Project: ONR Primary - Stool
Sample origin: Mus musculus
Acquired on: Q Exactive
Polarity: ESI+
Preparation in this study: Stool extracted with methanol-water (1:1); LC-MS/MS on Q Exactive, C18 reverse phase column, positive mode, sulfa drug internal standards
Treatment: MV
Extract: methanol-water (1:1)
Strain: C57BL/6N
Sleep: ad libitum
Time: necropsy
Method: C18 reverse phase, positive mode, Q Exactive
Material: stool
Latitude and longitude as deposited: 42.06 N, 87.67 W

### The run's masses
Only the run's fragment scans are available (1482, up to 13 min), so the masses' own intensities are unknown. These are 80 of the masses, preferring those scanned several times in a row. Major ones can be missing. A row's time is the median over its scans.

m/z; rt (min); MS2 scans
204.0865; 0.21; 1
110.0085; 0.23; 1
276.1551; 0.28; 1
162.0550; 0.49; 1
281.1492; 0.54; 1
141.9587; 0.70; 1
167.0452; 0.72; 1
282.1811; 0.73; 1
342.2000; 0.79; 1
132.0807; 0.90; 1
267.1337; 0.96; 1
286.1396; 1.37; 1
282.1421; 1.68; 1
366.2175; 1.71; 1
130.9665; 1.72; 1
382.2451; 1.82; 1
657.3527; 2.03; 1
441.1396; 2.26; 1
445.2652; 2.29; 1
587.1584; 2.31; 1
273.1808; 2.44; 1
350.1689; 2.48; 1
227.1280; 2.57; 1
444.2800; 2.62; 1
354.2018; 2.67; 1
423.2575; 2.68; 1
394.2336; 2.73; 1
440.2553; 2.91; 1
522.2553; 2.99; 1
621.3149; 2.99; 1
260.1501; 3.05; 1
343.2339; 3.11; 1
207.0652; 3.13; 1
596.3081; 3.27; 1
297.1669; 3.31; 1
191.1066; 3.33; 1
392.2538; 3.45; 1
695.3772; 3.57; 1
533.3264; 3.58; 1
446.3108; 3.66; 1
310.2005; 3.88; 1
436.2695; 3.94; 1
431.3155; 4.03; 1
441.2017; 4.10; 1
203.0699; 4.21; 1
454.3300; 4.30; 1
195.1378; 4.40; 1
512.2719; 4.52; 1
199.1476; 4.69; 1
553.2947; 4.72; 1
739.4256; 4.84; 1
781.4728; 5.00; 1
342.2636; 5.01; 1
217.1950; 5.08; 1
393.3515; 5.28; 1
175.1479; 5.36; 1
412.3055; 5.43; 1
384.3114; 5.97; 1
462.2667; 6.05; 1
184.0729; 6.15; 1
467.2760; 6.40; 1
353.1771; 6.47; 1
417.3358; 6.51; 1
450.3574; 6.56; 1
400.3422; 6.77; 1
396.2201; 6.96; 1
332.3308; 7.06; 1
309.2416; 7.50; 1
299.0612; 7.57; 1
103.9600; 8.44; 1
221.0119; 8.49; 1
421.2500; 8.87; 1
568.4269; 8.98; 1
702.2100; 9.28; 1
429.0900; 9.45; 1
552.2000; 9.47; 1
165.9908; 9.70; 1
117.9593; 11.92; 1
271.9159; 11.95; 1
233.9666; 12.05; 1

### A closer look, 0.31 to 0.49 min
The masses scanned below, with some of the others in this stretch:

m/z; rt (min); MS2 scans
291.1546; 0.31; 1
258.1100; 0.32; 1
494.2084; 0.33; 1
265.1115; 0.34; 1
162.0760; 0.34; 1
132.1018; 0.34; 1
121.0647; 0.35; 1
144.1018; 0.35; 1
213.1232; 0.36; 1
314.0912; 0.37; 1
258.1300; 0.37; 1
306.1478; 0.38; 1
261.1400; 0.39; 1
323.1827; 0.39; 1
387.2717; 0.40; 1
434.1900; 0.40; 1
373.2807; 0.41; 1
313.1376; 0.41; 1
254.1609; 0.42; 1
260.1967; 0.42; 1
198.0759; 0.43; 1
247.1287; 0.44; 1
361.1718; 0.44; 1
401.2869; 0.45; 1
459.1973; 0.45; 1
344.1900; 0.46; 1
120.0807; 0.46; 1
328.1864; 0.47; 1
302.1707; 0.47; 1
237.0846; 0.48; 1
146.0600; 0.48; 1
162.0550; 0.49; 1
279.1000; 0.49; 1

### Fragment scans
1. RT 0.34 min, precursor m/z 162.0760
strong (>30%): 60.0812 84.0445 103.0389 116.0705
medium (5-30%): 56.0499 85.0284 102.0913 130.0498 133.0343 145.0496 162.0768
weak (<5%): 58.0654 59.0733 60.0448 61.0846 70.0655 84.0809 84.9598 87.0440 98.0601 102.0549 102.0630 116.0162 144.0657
[M+H]+ of C6H11NO4; best candidate, uncertain: Glutamic acid gamma methyl ester, COC(=O)CCC(N)C(=O)O. Likely class: Carboxylic acids and derivatives.
Possible structures for C6H11NO4 [M+H]+ (probability): Glutamic acid gamma methyl ester, COC(=O)CCC(N)C(=O)O (68%) | methyl glutamate, COC(=O)C(N)CCC(=O)O (3%) | other (29%)
Peak formulas, by exact mass: 162.0768 = C6H12NO4+ precursor | 145.0496 = C6H9O4+ (NH3 lost) | 130.0498 = C5H8NO3+ (CH4O lost) | 116.0705 = C5H10NO2+ (CH2O2 lost) | 103.0389 = C4H7O3+ (C2H5NO lost) | 98.0601 = C5H8NO+ (CH2O2 + H2O lost) | 85.0284 = C4H5O2+ (C2H7NO2 lost) | 84.0809 = C5H10N+ (CH2O4 lost) | 84.0445 = C4H6NO+ (C2H6O3 lost) | 60.0812 = C3H10N+ (C3H2O4 lost) | 56.0499 = C3H6N+ (C3H6O4 lost)

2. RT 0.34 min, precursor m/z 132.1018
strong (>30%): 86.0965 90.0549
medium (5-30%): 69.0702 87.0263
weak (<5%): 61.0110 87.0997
[M+H]+ of C6H13NO2; a weak lead is Leucine, CC(C)CC(N)C(=O)O or something close to it. Likely class: Carboxylic acids and derivatives.
Peak formulas, by exact mass: 90.0549 = C3H8NO2+ (C3H6 lost) | 86.0965 = C5H12N+ (CH2O2 lost) | 69.0702 = C5H9+ (CH5NO2 lost)

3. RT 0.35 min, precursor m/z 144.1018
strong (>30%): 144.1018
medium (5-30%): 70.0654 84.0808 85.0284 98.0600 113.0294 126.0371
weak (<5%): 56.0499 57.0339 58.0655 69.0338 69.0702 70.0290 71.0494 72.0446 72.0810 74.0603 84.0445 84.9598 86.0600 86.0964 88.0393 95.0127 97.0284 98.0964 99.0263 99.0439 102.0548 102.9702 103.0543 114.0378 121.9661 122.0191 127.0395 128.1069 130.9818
The ion is C7H14NO2+.
Peak formulas, by exact mass: 144.1018 = C7H14NO2+ precursor | 102.0548 = C4H8NO2+ (C3H6 lost) | 99.0439 = C5H7O2+ (C2H7N lost) | 98.0964 = C6H12N+ (CH2O2 lost) | 98.0600 = C5H8NO+ (C2H6O lost) | 88.0393 = C3H6NO2+ (C4H8 lost) | 86.0964 = C5H12N+ (C2H2O2 lost) | 86.0600 = C4H8NO+ (C3H6O lost) | 85.0284 = C4H5O2+ (C3H9N lost) | 84.0808 = C5H10N+ (C2H4O2 lost) | 84.0445 = C4H6NO+ (C3H8O lost) | 74.0603 = C3H8NO+ (C4H6O lost) | 72.0810 = C4H10N+ (C3H4O2 lost) | 72.0446 = C3H6NO+ (C4H8O lost) | 71.0494 = C4H7O+ (C3H7NO lost) | 70.0654 = C4H8N+ (C3H6O2 lost) | 70.0290 = C3H4NO+ (C4H10O lost) | 69.0702 = C5H9+ (C2H5NO2 lost) | 69.0338 = C4H5O+ (C3H9NO lost) | 58.0655 = C3H8N+ (C4H6O2 lost) | 57.0339 = C3H5O+ (C4H9NO lost) | 56.0499 = C3H6N+ (C4H8O2 lost)

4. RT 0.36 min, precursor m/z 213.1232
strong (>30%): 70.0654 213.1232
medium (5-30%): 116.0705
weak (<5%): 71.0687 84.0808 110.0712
[M+H]+ of C10H16N2O3; a weak lead is Pro-Pro, O=C(O)C1CCCN1C(=O)C1CCCN1 or something close to it. Likely class: Carboxylic acids and derivatives.
Peak formulas, by exact mass: 213.1232 = C10H17N2O3+ precursor | 116.0705 = C5H10NO2+ (C5H7NO lost) | 70.0654 = C4H8N+ (C6H9NO3 lost)

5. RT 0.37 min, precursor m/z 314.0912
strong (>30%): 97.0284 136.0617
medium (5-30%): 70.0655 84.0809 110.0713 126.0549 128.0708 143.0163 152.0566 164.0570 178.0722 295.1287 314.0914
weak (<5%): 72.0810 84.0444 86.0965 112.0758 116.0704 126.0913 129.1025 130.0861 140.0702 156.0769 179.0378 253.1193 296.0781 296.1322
[M+H]+ of C11H15N5O4S; best candidate, uncertain: 5'-Deoxy-5'-(methylsulfinyl)adenosine, C[S+]([O-])CC1OC(n2cnc3c(N)ncnc32)C(O)C1O. Likely class: 5'-deoxyribonucleosides.
Possible structures for C11H15N5O4S [M+H]+ (probability): 5'-Deoxy-5'-(methylsulfinyl)adenosine, C[S+]([O-])CC1OC(n2cnc3c(N)ncnc32)C(O)C1O (68%) | other (32%)
Peak formulas, by exact mass: 314.0914 = C11H16N5O4S+ precursor | 178.0722 = C7H8N5O+ (C4H8O3S lost) | 164.0570 = C6H6N5O+ (C5H10O3S lost) | 152.0566 = C5H6N5O+ (C6H10O3S lost) | 143.0163 = C6H7O2S+ (C5H9N5O2 lost) | 136.0617 = C5H6N5+ (C6H10O4S lost) | 128.0708 = C6H10NO2+ (C5H6N4O2S lost) | 126.0549 = C6H8NO2+ (C5H8N4O2S lost) | 116.0704 = C5H10NO2+ (C6H6N4O2S lost) | 110.0713 = C5H8N3+ | 97.0284 = C5H5O2+ | 84.0809 = C5H10N+ | 70.0655 = C4H8N+

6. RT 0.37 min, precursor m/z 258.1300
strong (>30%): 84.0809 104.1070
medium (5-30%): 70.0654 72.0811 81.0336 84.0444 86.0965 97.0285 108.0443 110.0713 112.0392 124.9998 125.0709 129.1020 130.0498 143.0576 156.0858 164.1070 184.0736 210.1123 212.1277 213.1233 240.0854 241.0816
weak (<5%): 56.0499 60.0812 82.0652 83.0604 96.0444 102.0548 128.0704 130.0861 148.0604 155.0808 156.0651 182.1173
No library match. No confident formula. Low-mass fragments fit 104.1070 C5H14NO+, 86.0965 C5H12N+, 84.0809 C5H10N+, 72.0811 C4H10N+, 70.0654 C4H8N+. Commonly read as 104.1070 (choline), 84.0809 (lysine or pipecolate immonium), though other structures fit.

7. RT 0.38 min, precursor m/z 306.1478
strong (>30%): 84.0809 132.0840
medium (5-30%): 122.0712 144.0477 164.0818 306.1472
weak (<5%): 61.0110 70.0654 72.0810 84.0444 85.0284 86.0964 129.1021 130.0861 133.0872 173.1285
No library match. Candidate ion formulas, none certain: C12H24N3O4S+ 0.56. The first would be C12H23N3O4S as [M+H]+. Under C12H24N3O4S+: assigned product ions: 164.0818 C8H10N3O+, 144.0477 C6H10NOS+, 132.0840 C6H14NS+, 122.0712 C6H8N3+, 84.0809 C5H10N+, 70.0654 C4H8N+.

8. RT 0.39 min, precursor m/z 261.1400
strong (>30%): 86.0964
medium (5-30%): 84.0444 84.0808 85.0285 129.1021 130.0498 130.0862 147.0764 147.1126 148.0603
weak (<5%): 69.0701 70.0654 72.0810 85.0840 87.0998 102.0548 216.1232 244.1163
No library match. No confident formula. Low-mass fragments fit 147.1126 C6H15N2O2+, 84.0808 C5H10N+, 84.0444 C4H6NO+. Commonly read as 84.0808 (lysine or pipecolate immonium), though other structures fit.

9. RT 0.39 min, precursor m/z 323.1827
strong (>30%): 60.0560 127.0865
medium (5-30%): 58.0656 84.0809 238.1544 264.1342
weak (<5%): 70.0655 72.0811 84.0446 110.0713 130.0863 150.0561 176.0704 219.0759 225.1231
Ion formula probably C14H23N6O3+.
Peak formulas, by exact mass: 264.1342 = C13H18N3O3+ (CH5N3 lost) | 238.1544 = C12H20N3O2+ (C2H3N3O lost) | 219.0759 = C11H11N2O3+ (C3H12N4 lost) | 176.0704 = C10H10NO2+ (C4H13N5O lost) | 127.0865 = C6H11N2O+ (C8H12N4O2 lost) | 84.0809 = C5H10N+ | 58.0656 = C3H8N+

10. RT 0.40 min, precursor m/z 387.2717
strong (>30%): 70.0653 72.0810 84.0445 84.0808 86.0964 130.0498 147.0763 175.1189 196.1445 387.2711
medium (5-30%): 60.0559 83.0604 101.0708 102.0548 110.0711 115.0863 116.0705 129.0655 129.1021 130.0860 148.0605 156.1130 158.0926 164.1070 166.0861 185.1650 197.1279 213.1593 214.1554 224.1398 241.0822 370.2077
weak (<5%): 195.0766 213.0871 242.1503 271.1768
[M+H]+ of C17H34N6O4; a weak lead is isoleucylvalylarginine, CCC(C)C(N)C(=O)NC(C(=O)NC(CCCN=C(N)N)C(=O)O)C(C)C or something close to it. Likely class: Polypeptides.
Possible structures for C17H34N6O4 [M+H]+ (probability): isoleucylvalylarginine, CCC(C)C(N)C(=O)NC(C(=O)NC(CCCN=C(N)N)C(=O)O)C(C)C (19%) | leucylvalylarginine, CC(C)CC(N)C(=O)NC(C(=O)NC(CCCNC(=N)N)C(=O)O)C(C)C (8%) | valylleucylarginine, CC(C)CC(NC(=O)C(N)C(C)C)C(=O)NC(CCCN=C(N)N)C(=O)O (5%) | VIR, CCC(C)C(NC(=O)C(N)C(C)C)C(=O)NC(CCCN=C(N)N)C(=O)O (5%) | other (63%)
Peak formulas, by exact mass: 387.2711 = C17H35N6O4+ precursor | 271.1768 = C12H23N4O3+ (C5H12N2O lost) | 242.1503 = C11H20N3O3+ (C6H15N3O lost) | 224.1398 = C11H18N3O2+ (C6H17N3O2 lost) | 214.1554 = C10H20N3O2+ (C7H15N3O2 lost) | 213.1593 = C11H21N2O2+ (C6H14N4O2 lost) | 213.0871 = C9H13N2O4+ (C8H22N4 lost) | 197.1279 = C10H17N2O2+ (C7H18N4O2 lost) | 196.1445 = C10H18N3O+ (C7H17N3O3 lost) | 195.0766 = C9H11N2O3+ | 185.1650 = C10H21N2O+ | 175.1189 = C6H15N4O2+ | 166.0861 = C9H12NO2+ | 164.1070 = C10H14NO+ | 158.0926 = C6H12N3O2+ | 156.1130 = C7H14N3O+ | 148.0605 = C5H10NO4+ | 147.0763 = C5H11N2O3+ | 130.0860 = C6H12NO2+ | 130.0498 = C5H8NO3+ | 129.1021 = C6H13N2O+ | 129.0655 = C5H9N2O2+ | 116.0705 = C5H10NO2+ | 115.0863 = C5H11N2O+ | 110.0711 = C5H8N3+ | 102.0548 = C4H8NO2+ | 101.0708 = C4H9N2O+ | 86.0964 = C5H12N+ | 84.0808 = C5H10N+ | 84.0445 = C4H6NO+ | 83.0604 = C4H7N2+ | 72.0810 = C4H10N+ | 70.0653 = C4H8N+

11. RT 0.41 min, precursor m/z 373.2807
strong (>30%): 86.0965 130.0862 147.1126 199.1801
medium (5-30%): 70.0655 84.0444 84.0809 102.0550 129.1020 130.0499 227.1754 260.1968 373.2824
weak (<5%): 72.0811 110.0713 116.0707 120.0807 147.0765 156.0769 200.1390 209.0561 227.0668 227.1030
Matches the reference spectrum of isoleucylisoleucyllysine. Formula C18H36N4O4, ion [M+H]+, structure CCC(C)C(N)C(=O)NC(C(=O)NC(CCCCN)C(=O)O)C(C)CC. Isomers are not excluded. Belongs to Organic Polymers > Polypeptides.
Peak formulas, by exact mass: 373.2824 = C18H37N4O4+ precursor | 260.1968 = C12H26N3O3+ (C6H11NO lost) | 227.1754 = C12H23N2O2+ (C6H14N2O2 lost) | 199.1801 = C11H23N2O+ (C7H14N2O3 lost) | 156.0769 = C6H10N3O2+ | 147.1126 = C6H15N2O2+ | 130.0862 = C6H12NO2+ | 130.0499 = C5H8NO3+ | 129.1020 = C6H13N2O+ | 120.0807 = C8H10N+ | 116.0707 = C5H10NO2+ | 110.0713 = C5H8N3+ | 102.0550 = C4H8NO2+ | 86.0965 = C5H12N+ | 84.0809 = C5H10N+ | 84.0444 = C4H6NO+ | 72.0811 = C4H10N+ | 70.0655 = C4H8N+

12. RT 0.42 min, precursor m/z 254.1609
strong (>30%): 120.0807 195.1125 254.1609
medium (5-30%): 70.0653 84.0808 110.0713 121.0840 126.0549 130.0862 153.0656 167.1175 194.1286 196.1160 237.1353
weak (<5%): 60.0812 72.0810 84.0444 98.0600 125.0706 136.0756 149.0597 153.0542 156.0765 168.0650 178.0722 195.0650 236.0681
The ion is C11H20N5O2+. Likely class: Carboxylic acids and derivatives.
Peak formulas, by exact mass: 254.1609 = C11H20N5O2+ precursor | 237.1353 = C11H17N4O2+ (NH3 lost) | 195.1125 = C10H15N2O2+ (CH5N3 lost) | 194.1286 = C10H16N3O+ (CH4N2O lost) | 167.1175 = C9H15N2O+ (C2H5N3O lost) | 153.0656 = C7H9N2O2+ (C4H11N3 lost) | 130.0862 = C6H12NO2+ (C5H8N4 lost) | 126.0549 = C6H8NO2+ (C5H12N4 lost) | 120.0807 = C8H10N+ (C3H10N4O2 lost) | 110.0713 = C5H8N3+ (C6H12N2O2 lost) | 84.0808 = C5H10N+ (C6H10N4O2 lost) | 70.0653 = C4H8N+ (C7H12N4O2 lost)

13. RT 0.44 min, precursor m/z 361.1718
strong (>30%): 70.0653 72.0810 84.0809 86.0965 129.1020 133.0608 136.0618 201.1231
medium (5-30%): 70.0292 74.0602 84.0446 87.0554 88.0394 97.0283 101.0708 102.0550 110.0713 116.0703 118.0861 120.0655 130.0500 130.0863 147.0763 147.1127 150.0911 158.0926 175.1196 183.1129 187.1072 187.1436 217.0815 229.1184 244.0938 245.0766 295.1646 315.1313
Ion C14H25N4O7+, likely [M+H]+ of C14H24N4O7; structure open.
Peak formulas, by exact mass: 245.0766 = C9H13N2O6+ (C5H12N2O lost) | 229.1184 = C10H17N2O4+ (C4H8N2O3 lost) | 217.0815 = C8H13N2O5+ (C6H12N2O2 lost) | 201.1231 = C9H17N2O3+ (C5H8N2O4 lost) | 187.1436 = C9H19N2O2+ (C5H6N2O5 lost) | 187.1072 = C8H15N2O3+ (C6H10N2O4 lost) | 183.1129 = C9H15N2O2+ (C5H10N2O5 lost) | 175.1196 = C6H15N4O2+ (C8H10O5 lost) | 158.0926 = C6H12N3O2+ | 150.0911 = C9H12NO+ | 147.1127 = C6H15N2O2+ | 147.0763 = C5H11N2O3+ | 133.0608 = C4H9N2O3+ | 130.0863 = C6H12NO2+ | 130.0500 = C5H8NO3+ | 129.1020 = C6H13N2O+ | 120.0655 = C4H10NO3+ | 118.0861 = C5H12NO2+ | 116.0703 = C5H10NO2+ | 110.0713 = C5H8N3+ | 102.0550 = C4H8NO2+ | 101.0708 = C4H9N2O+ | 97.0283 = C5H5O2+ | 88.0394 = C3H6NO2+ | 87.0554 = C3H7N2O+ | 86.0965 = C5H12N+ | 84.0809 = C5H10N+ | 84.0446 = C4H6NO+ | 74.0602 = C3H8NO+ | 72.0810 = C4H10N+ | 70.0653 = C4H8N+ | 70.0292 = C3H4NO+

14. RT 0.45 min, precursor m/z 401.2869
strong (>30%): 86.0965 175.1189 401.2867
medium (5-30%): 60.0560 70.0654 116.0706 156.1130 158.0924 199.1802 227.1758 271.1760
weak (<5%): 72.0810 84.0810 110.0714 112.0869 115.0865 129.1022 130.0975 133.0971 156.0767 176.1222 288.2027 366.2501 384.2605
isoleucylleucylarginine, CCC(C)C(N)C(=O)NC(CC(C)C)C(=O)NC(CCCN=C(N)N)C(=O)O or a close isomer (C18H36N6O4, [M+H]+). Likely class: Polypeptides.
Peak formulas, by exact mass: 401.2867 = C18H37N6O4+ precursor | 384.2605 = C18H34N5O4+ (NH3 lost) | 288.2027 = C12H26N5O3+ (C6H11NO lost) | 271.1760 = C12H23N4O3+ (C6H14N2O lost) | 227.1758 = C12H23N2O2+ (C6H14N4O2 lost) | 199.1802 = C11H23N2O+ | 175.1189 = C6H15N4O2+ | 158.0924 = C6H12N3O2+ | 156.1130 = C7H14N3O+ | 130.0975 = C5H12N3O+ | 116.0706 = C5H10NO2+ | 115.0865 = C5H11N2O+ | 112.0869 = C5H10N3+ | 86.0965 = C5H12N+ | 84.0810 = C5H10N+ | 72.0810 = C4H10N+ | 70.0654 = C4H8N+

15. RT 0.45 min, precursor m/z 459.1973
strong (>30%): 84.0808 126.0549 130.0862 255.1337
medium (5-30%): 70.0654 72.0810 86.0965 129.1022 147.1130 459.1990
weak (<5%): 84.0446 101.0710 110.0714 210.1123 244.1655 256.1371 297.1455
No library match. Candidate ion formulas, none certain: C21H27N6O6+ 0.57. The first would be C21H26N6O6 as [M+H]+. Under C21H27N6O6+: peaks explained: 255.1337 C12H19N2O4+, 244.1655 C11H22N3O3+, 210.1123 C11H16NO3+, 147.1130 C6H15N2O2+, 130.0862 C6H12NO2+, 129.1022 C6H13N2O+, 126.0549 C6H8NO2+, 110.0714 C5H8N3+, 101.0710 C4H9N2O+, 86.0965 C5H12N+, 84.0808 C5H10N+, 72.0810 C4H10N+, 70.0654 C4H8N+.

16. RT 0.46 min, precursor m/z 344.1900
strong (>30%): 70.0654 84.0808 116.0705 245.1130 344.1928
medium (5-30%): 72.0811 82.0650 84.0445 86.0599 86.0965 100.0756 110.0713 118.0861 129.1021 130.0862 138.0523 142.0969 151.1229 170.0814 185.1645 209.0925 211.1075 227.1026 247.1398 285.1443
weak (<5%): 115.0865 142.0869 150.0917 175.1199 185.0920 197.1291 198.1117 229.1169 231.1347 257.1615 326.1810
Ion formula probably C14H26N5O5+.
Peak formulas, by exact mass: 344.1928 = C14H26N5O5+ precursor | 326.1810 = C14H24N5O4+ (H2O lost) | 285.1443 = C13H21N2O5+ (CH5N3 lost) | 247.1398 = C9H19N4O4+ (C5H7NO lost) | 245.1130 = C10H17N2O5+ (C4H9N3 lost) | 227.1026 = C10H15N2O4+ (C4H11N3O lost) | 211.1075 = C10H15N2O3+ (C4H11N3O2 lost) | 209.0925 = C10H13N2O3+ (C4H13N3O2 lost) | 197.1291 = C10H17N2O2+ (C4H9N3O3 lost) | 185.1645 = C10H21N2O+ (C4H5N3O4 lost) | 170.0814 = C8H12NO3+ (C6H14N4O2 lost) | 151.1229 = C9H15N2+ (C5H11N3O5 lost) | 150.0917 = C9H12NO+ (C5H14N4O4 lost) | 142.0969 = C6H12N3O+ | 130.0862 = C6H12NO2+ | 129.1021 = C6H13N2O+ | 118.0861 = C5H12NO2+ | 116.0705 = C5H10NO2+ | 110.0713 = C5H8N3+ | 100.0756 = C5H10NO+ | 86.0965 = C5H12N+ | 86.0599 = C4H8NO+ | 84.0808 = C5H10N+ | 84.0445 = C4H6NO+ | 82.0650 = C5H8N+ | 72.0811 = C4H10N+ | 70.0654 = C4H8N+

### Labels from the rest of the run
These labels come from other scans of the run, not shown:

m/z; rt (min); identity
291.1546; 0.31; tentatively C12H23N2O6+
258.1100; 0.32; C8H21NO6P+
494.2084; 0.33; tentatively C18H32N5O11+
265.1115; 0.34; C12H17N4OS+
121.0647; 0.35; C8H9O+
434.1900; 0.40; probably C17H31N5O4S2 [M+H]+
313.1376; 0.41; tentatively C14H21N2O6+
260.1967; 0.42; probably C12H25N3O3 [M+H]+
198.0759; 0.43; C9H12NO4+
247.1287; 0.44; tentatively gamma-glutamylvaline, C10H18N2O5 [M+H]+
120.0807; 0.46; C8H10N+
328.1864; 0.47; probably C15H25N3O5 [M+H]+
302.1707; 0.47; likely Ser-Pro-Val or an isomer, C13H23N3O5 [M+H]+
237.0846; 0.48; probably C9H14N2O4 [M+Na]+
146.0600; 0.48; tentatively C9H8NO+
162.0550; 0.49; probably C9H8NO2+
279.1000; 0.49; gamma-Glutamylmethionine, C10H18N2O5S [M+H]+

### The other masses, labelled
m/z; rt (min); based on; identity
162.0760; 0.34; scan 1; tentatively Glutamic acid gamma methyl ester, C6H11NO4 [M+H]+
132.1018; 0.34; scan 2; tentatively Leucine or an isomer, C6H13NO2 [M+H]+
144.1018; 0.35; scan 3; C7H14NO2+
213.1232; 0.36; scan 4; tentatively Pro-Pro or an isomer, C10H16N2O3 [M+H]+
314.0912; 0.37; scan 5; tentatively 5'-Deoxy-5'-(methylsulfinyl)adenosine, C11H15N5O4S [M+H]+
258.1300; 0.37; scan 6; unlabelled
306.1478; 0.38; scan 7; unlabelled
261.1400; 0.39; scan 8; unlabelled
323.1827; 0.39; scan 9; tentatively C14H23N6O3+
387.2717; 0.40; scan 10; tentatively isoleucylvalylarginine or an isomer, C17H34N6O4 [M+H]+
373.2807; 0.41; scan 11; putatively isoleucylisoleucyllysine or an isomer, C18H36N4O4 [M+H]+
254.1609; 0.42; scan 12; C11H20N5O2+
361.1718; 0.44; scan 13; probably C14H24N4O7 [M+H]+
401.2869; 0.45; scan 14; isoleucylleucylarginine or an isomer, C18H36N6O4 [M+H]+
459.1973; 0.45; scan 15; unlabelled
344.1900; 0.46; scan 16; tentatively C14H26N5O5+